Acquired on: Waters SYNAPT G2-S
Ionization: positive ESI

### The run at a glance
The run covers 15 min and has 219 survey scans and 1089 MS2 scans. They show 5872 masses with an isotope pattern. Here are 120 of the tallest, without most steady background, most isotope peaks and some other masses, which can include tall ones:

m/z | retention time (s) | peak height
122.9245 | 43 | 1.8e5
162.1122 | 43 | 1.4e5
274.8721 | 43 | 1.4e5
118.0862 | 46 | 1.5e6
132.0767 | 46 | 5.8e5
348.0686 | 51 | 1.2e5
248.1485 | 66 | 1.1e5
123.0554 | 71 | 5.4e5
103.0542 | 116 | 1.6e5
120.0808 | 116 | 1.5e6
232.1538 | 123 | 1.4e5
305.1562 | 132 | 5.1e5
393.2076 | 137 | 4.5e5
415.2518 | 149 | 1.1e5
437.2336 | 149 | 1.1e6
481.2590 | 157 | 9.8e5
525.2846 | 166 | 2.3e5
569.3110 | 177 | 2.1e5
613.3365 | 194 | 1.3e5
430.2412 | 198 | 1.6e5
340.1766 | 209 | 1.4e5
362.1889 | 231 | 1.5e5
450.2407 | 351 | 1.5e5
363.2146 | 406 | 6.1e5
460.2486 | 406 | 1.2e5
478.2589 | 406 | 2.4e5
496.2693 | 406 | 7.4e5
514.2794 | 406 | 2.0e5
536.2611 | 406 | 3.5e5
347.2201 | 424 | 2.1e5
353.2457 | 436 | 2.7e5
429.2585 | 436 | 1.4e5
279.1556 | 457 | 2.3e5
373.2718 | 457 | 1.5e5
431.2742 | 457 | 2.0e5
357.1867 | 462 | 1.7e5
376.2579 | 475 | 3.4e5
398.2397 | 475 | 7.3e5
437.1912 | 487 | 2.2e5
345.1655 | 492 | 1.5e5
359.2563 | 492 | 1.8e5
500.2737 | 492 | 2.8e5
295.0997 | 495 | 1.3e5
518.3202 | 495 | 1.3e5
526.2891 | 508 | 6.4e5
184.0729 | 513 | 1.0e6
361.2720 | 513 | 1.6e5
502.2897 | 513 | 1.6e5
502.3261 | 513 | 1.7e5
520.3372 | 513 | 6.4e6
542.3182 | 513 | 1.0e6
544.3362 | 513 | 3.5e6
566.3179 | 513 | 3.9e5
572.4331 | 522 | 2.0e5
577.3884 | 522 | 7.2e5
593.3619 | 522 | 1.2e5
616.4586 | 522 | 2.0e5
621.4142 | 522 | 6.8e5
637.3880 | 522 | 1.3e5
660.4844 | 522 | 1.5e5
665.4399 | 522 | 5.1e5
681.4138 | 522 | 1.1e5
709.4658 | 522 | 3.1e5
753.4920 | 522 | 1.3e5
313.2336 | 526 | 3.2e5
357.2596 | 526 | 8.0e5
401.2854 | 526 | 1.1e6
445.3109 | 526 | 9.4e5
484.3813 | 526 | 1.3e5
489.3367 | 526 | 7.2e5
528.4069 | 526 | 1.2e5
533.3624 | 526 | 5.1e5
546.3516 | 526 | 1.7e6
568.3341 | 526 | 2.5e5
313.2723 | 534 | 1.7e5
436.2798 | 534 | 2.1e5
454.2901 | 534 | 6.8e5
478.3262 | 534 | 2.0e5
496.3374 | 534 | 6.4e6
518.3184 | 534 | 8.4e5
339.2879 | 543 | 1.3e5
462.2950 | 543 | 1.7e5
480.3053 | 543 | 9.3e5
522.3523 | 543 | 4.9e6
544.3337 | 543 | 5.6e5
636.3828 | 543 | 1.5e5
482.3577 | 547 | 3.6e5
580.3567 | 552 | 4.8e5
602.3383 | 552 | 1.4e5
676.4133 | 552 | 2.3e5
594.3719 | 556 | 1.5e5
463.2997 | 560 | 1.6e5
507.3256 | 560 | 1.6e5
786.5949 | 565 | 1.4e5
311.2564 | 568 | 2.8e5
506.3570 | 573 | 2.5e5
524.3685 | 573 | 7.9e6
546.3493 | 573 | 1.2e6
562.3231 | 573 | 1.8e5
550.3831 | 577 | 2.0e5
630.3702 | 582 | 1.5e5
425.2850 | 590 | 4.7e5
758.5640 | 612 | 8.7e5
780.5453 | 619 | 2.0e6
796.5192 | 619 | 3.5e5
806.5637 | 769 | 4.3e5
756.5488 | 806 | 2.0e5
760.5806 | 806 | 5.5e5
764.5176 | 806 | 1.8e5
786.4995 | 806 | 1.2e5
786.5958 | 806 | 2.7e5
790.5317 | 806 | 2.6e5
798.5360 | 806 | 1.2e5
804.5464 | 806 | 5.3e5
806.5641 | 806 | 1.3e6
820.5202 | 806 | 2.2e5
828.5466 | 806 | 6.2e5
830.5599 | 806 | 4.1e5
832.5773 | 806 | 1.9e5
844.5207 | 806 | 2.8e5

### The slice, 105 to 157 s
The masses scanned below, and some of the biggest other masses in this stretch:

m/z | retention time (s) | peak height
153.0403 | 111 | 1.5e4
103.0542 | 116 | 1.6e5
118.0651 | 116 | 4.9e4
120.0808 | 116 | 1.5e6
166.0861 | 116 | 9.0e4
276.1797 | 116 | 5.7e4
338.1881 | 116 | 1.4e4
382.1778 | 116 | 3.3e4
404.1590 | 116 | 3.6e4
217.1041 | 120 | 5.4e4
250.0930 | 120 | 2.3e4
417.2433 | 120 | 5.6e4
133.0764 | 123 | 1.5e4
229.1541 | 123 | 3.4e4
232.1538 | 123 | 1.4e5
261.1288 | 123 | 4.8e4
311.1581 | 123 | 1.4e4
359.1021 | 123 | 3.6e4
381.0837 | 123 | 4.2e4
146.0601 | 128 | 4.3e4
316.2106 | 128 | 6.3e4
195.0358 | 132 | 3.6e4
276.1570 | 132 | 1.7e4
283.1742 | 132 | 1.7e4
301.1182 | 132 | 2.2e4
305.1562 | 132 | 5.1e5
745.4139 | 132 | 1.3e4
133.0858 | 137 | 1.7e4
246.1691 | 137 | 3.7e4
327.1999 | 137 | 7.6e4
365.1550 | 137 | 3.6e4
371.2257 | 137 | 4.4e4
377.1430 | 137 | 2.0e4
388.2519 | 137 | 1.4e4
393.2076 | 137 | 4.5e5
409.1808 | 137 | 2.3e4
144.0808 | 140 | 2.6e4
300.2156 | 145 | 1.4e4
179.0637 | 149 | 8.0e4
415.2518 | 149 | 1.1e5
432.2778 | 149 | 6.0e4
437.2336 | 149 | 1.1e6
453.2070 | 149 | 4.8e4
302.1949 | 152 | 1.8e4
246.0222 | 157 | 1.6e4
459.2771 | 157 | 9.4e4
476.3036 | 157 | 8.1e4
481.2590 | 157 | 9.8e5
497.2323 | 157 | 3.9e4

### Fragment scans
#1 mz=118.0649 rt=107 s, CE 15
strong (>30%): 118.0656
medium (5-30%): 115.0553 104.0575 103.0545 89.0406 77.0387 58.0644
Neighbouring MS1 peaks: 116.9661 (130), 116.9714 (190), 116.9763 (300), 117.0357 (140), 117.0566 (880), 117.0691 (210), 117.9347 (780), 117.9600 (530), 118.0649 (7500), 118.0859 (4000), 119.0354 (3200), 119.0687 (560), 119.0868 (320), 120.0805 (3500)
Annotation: Ion formula C8H8N+; adduct and structure open. A better scan would help confirm this.

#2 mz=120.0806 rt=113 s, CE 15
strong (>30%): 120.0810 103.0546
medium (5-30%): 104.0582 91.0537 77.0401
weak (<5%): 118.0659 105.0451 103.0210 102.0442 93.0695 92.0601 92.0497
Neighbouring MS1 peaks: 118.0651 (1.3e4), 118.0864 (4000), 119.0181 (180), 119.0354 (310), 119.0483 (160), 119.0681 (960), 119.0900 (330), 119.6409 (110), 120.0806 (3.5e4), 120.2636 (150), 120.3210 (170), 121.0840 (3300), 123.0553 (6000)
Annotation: Ion formula C8H10N+; adduct and structure open. (p = 1.00).
Annotated peaks: 91.0537 C7H7+; 92.0497 C6H6N+; 103.0546 C8H7+; 120.0810 C8H10N+ precursor

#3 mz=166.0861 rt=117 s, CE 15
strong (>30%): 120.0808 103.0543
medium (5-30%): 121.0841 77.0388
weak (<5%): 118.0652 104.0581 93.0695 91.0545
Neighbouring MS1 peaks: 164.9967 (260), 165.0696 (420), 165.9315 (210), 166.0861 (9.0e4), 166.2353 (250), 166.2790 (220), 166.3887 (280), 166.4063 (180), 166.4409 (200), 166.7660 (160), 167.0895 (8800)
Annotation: Putatively Phenylalanine (C9H11NO2, [M+H]+): NC(Cc1ccccc1)C(=O)O. Compound class: Carboxylic acids and derivatives.
Annotated peaks: 77.0388 C6H5+ phenyl; 91.0545 C7H7+ benzyl/tropylium; 93.0695 C7H9+ (piece *Cc1ccccc1); 103.0543 C8H7+; 120.0808 C8H10N+ phenylalanine immonium

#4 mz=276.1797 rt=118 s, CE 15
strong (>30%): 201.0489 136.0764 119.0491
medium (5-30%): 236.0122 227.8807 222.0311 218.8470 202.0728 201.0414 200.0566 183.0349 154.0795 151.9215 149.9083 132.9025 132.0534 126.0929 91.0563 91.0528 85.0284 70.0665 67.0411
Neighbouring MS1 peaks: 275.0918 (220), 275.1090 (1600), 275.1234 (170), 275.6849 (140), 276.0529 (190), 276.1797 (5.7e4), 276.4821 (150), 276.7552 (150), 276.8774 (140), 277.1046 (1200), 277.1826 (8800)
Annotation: Unassigned.

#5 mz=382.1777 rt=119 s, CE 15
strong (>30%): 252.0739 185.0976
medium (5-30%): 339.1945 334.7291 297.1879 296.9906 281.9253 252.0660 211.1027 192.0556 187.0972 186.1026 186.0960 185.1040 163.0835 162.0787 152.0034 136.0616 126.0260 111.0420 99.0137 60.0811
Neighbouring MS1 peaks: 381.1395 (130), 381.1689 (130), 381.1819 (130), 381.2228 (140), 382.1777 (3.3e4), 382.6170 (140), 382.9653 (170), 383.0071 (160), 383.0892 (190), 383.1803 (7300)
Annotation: No confident match or formula.

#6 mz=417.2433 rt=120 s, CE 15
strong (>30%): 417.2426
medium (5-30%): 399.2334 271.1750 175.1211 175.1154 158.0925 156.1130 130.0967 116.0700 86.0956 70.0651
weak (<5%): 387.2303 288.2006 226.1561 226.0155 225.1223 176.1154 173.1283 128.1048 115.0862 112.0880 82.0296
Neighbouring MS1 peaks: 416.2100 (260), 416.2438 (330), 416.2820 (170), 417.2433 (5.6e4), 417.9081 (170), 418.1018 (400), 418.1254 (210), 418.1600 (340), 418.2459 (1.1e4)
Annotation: Likely formula C17H32N6O6 ([M+H]+, ion C17H33N6O6+). (p = 0.84). Class: Polypeptides.
Annotated peaks: 70.0651 C4H8N+; 82.0296 C4H4NO+; 86.0956 C5H12N+; 115.0862 C5H11N2O+; 116.0700 C5H10NO2+; 130.0967 C5H12N3O+; 156.1130 C7H14N3O+; 158.0925 C6H12N3O2+; 173.1283 C8H17N2O2+; 225.1223 C11H17N2O3+; 271.1750 C12H23N4O3+; 399.2334 C17H31N6O5+; 417.2426 C17H33N6O6+ precursor

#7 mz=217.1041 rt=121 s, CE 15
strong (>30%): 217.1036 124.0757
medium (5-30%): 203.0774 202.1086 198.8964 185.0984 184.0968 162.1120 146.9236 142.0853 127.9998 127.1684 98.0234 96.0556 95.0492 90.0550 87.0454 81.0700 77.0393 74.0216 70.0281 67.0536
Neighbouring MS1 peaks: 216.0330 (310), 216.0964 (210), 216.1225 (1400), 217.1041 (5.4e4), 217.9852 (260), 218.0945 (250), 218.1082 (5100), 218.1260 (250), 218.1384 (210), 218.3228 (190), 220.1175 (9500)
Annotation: Unassigned.

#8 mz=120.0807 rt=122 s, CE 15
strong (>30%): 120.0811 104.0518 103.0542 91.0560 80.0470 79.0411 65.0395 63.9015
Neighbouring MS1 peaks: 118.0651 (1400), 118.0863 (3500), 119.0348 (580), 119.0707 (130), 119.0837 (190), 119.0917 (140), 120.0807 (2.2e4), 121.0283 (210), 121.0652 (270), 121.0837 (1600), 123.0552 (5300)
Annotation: Ion formula C8H10N+; adduct and structure open. A better scan would help confirm this. Some main peaks are unassigned, so the spectrum may be mixed.

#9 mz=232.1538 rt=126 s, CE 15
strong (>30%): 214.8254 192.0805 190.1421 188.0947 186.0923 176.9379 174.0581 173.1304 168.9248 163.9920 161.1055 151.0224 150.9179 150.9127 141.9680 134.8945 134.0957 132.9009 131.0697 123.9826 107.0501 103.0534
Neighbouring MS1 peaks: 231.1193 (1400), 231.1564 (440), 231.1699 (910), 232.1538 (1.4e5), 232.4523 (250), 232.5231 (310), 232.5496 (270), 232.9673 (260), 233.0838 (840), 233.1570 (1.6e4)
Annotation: Ion formula C11H22NO4+; adduct and structure open. A better scan would help confirm this. Some main peaks are unassigned, so the spectrum may be mixed.

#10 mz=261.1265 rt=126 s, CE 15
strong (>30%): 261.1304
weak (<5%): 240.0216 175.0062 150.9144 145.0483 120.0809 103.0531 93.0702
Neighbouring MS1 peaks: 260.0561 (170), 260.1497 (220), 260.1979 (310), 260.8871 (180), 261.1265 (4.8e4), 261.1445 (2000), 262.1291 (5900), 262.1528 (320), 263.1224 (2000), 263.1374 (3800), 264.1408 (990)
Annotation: No confident match or formula.

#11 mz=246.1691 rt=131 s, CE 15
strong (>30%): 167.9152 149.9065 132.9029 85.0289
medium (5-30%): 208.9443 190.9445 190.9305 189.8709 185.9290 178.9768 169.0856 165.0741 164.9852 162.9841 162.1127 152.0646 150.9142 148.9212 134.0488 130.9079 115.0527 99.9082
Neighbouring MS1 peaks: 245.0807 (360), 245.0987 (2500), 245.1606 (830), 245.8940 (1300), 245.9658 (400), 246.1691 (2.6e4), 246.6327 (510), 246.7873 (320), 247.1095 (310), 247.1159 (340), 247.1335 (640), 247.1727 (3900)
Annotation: Tentative composition C12H24NO4+. A better scan would help confirm this. Some main peaks are unassigned, so the spectrum may be mixed.

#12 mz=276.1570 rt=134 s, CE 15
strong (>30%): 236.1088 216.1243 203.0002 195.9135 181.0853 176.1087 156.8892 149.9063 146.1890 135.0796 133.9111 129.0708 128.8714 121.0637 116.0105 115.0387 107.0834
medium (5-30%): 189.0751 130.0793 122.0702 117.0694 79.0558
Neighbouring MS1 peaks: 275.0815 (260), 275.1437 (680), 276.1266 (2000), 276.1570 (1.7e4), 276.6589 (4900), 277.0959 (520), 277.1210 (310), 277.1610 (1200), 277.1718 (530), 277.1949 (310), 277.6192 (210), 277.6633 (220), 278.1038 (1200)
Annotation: Unknown.

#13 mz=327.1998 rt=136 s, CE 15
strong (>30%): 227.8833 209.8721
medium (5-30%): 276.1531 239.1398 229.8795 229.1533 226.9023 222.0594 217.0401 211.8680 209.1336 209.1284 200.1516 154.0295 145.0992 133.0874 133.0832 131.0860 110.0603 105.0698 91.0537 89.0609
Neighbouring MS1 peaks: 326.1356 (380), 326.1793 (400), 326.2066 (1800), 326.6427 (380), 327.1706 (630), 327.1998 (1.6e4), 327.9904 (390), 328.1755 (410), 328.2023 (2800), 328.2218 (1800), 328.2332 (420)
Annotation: Unassigned.

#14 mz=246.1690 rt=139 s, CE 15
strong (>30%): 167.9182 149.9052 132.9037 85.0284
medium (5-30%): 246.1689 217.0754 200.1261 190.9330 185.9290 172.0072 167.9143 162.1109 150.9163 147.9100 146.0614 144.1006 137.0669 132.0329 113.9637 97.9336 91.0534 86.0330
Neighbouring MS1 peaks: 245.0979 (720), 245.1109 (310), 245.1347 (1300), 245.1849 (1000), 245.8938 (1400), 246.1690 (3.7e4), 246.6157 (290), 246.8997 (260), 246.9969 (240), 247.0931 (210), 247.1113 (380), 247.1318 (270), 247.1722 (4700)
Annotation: Tentative composition C12H24NO4+. A better scan would help confirm this. Some main peaks are unassigned, so the spectrum may be mixed.

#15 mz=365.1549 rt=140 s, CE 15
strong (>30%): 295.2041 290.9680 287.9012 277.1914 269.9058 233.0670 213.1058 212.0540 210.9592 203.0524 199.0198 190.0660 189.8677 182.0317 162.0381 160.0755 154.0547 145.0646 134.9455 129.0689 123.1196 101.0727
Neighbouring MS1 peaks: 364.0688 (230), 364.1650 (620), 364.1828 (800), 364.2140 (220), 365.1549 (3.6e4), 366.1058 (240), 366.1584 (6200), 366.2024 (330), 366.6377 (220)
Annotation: Tentative composition C14H30KO8+. Another ion of the same compound would help confirm this. Some main peaks are unassigned, so the spectrum may be mixed.

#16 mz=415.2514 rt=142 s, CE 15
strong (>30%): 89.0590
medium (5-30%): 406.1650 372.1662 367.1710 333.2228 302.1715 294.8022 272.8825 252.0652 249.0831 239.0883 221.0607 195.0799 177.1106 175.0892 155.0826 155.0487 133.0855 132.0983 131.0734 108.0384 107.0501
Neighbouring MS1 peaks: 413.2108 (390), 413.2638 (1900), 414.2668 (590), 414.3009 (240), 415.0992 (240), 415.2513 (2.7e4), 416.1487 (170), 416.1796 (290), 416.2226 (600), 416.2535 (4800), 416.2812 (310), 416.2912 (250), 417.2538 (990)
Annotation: [M+H]+ of C18H38O10; best candidate, uncertain: Nonaethylene glycol, OCCOCCOCCOCCOCCOCCOCCOCCOCCO. Some main peaks are unassigned, so the spectrum may be mixed.

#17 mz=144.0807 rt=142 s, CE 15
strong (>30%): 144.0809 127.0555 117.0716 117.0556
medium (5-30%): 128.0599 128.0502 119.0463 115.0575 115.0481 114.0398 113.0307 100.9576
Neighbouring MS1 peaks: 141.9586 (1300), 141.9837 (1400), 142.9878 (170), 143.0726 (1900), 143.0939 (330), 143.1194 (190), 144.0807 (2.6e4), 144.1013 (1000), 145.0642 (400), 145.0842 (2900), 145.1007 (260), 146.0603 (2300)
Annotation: Tentative composition C10H10N+. A better scan would help confirm this. Some main peaks are unassigned, so the spectrum may be mixed.

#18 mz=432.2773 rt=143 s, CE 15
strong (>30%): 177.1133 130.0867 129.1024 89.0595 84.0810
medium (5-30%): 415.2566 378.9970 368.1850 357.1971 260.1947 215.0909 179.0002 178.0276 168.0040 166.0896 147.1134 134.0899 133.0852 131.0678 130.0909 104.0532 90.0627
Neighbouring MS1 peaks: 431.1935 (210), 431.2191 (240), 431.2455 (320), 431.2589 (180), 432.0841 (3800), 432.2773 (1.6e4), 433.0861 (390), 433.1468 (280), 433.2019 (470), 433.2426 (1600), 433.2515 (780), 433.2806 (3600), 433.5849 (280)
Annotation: Elutes with scan 16, and the two masses fit one molecule, C18H38O10, as [M+H]+ there and [M+NH4]+ here. That would make the ion C18H42NO10+.

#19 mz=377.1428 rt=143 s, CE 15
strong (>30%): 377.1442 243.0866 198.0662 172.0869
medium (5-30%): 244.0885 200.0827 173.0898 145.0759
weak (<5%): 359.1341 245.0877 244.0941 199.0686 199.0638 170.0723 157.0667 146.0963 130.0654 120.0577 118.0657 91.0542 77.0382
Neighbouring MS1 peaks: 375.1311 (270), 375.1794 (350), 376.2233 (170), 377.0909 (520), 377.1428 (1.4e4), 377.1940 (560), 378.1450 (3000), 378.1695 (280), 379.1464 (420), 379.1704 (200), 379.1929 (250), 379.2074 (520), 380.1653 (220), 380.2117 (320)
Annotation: Likely Riboflavin, Cc1cc2nc3c(=O)[nH]c(=O)nc-3n(CC(O)C(O)C(O)CO)c2cc1C (C17H20N4O6, [M+H]+). (p = 0.88). Class: Pteridines and derivatives.
Candidates for C17H20N4O6 [M+H]+, with the chance of each: Riboflavin, Cc1cc2nc3c(=O)[nH]c(=O)nc-3n(CC(O)C(O)C(O)CO)c2cc1C (88%); not listed (12%)
Annotated peaks: 145.0759 C9H9N2+; 172.0869 C10H10N3+; 198.0662 C11H8N3O+; 359.1341 C17H19N4O5+; 377.1442 C17H21N4O6+ precursor

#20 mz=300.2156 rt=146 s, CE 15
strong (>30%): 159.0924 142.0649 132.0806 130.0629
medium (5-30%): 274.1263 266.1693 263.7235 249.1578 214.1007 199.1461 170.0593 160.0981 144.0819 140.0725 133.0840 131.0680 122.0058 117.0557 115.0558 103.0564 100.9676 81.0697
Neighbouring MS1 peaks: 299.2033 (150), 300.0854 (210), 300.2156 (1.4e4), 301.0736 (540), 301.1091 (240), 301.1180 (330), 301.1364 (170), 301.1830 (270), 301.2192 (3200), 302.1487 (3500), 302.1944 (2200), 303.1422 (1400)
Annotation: Tentative composition C16H30NO4+. A better scan would help confirm this.

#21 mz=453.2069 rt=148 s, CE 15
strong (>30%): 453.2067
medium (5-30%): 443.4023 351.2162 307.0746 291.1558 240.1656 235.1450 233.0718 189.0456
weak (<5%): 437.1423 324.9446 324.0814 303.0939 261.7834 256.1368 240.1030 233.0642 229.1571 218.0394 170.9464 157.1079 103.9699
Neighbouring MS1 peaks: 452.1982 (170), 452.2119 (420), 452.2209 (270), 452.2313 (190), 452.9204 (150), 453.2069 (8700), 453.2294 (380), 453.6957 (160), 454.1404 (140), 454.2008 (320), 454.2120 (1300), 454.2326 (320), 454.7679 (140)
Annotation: Elutes with scan 16, and together they fit one molecule, C18H38O10, as [M+H]+ there and [M+K]+ here. So this ion is probably C18H38KO10+.

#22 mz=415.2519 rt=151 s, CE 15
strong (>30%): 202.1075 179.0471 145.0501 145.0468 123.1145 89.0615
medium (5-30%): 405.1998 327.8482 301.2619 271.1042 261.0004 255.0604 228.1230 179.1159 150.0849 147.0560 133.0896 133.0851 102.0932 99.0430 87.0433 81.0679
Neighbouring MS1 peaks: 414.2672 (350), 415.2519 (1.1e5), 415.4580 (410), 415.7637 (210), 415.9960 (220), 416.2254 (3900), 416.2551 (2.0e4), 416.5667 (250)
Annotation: Ion formula C18H39O10+; adduct and structure open. A better scan would help confirm this. Some main peaks are unassigned, so the spectrum may be mixed.

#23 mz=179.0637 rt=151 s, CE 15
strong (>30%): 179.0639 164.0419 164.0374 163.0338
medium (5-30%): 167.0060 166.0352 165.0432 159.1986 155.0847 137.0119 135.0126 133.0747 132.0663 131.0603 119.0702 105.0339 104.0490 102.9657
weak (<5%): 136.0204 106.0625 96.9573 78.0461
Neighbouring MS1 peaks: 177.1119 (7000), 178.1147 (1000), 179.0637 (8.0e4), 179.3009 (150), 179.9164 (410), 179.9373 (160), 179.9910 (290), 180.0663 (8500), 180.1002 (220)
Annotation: Tentative composition C9H11N2S+. This spectrum alone may not be enough to confirm it.

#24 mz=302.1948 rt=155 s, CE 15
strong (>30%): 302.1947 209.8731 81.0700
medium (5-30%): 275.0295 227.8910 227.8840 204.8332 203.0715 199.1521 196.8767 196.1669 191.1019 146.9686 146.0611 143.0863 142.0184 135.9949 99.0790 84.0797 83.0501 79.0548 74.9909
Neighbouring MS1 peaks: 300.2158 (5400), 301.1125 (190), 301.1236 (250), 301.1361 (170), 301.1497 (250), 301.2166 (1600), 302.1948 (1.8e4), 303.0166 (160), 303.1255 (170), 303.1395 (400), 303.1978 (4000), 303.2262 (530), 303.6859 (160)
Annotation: Unknown.

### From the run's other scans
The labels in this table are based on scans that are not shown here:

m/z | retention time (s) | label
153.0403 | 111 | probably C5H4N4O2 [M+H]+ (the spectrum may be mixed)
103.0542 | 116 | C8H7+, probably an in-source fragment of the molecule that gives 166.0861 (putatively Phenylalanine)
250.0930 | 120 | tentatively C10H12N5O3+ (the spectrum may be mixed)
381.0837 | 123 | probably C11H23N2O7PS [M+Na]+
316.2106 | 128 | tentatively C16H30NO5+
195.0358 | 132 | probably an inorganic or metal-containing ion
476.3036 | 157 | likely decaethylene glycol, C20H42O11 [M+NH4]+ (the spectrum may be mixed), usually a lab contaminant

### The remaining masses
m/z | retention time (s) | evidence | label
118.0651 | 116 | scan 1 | probably C8H8N+
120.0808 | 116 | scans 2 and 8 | C8H10N+
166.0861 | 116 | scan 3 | putatively Phenylalanine, C9H11NO2 [M+H]+
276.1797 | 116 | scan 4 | no label
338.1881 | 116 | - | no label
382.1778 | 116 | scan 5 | no label
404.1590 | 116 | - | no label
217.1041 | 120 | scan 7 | no label
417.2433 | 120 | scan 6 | probably C17H32N6O6 [M+H]+
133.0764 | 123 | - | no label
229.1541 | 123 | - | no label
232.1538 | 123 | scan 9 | probably C11H22NO4+ (the spectrum may be mixed)
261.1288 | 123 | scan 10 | no label
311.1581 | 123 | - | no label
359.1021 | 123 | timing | probably [M+H]+ of the molecule that gives 381.0837 (C11H23N2O7PS)
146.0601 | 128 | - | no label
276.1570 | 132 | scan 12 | no label
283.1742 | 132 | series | probably a PEG-type polymer or detergent, in a series with steps of C2H4O
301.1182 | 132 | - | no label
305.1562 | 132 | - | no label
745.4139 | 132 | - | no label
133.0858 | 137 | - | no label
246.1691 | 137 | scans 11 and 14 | tentatively C12H24NO4+ (the spectrum may be mixed)
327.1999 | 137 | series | probably a PEG-type polymer or detergent, in a series with steps of C2H4O
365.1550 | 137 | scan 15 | tentatively C14H30KO8+ (the spectrum may be mixed), in a PEG-type series, so probably a contaminant
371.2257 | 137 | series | probably a PEG-type polymer or detergent, in a series with steps of C2H4O
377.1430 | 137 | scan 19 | likely Riboflavin, C17H20N4O6 [M+H]+
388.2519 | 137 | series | probably a PEG-type polymer or detergent, in a series with steps of C2H4O
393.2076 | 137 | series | probably a PEG-type polymer or detergent, in a series with steps of C2H4O
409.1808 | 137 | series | probably a PEG-type polymer or detergent, in a series with steps of C2H4O
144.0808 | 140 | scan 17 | tentatively C10H10N+ (the spectrum may be mixed)
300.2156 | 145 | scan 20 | tentatively C16H30NO4+
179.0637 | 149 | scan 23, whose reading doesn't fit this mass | no label
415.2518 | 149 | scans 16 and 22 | tentatively Nonaethylene glycol, C18H38O10 [M+H]+ (the spectrum may be mixed), usually a lab contaminant
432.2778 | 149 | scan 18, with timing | probably [M+NH4]+ of the molecule that gives 415.2518 (tentatively Nonaethylene glycol), usually a lab contaminant
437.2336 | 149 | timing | probably [M+Na]+ of the molecule that gives 415.2518 (tentatively Nonaethylene glycol), usually a lab contaminant
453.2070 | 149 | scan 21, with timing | probably [M+K]+ of the molecule that gives 415.2518 (tentatively Nonaethylene glycol), usually a lab contaminant
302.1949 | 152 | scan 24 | no label
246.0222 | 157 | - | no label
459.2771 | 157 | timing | probably [M+H]+ of the molecule that gives 476.3036 (likely decaethylene glycol), usually a lab contaminant
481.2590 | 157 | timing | probably [M+Na]+ of the molecule that gives 476.3036 (likely decaethylene glycol), usually a lab contaminant
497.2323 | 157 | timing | probably [M+K]+ of the molecule that gives 476.3036 (likely decaethylene glycol), usually a lab contaminant

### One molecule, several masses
- At 116 s, 2 masses probably come from one molecule, putatively Phenylalanine (C9H11NO2): 166.0861 [M+H]+ and 103.0542 fragment.
- At 123 s, 2 masses probably come from one molecule, C11H23N2O7PS: 381.0837 [M+Na]+ and 359.1021 [M+H]+.
- At 149 s, 4 masses probably come from one molecule, tentatively Nonaethylene glycol (C18H38O10), usually a lab contaminant: 415.2518 [M+H]+, 437.2336 [M+Na]+, 432.2778 [M+NH4]+ and 453.2070 [M+K]+.
- At 157 s, 4 masses probably come from one molecule, likely decaethylene glycol (C20H42O11), usually a lab contaminant: 476.3036 [M+NH4]+, 459.2771 [M+H]+, 481.2590 [M+Na]+ and 497.2323 [M+K]+.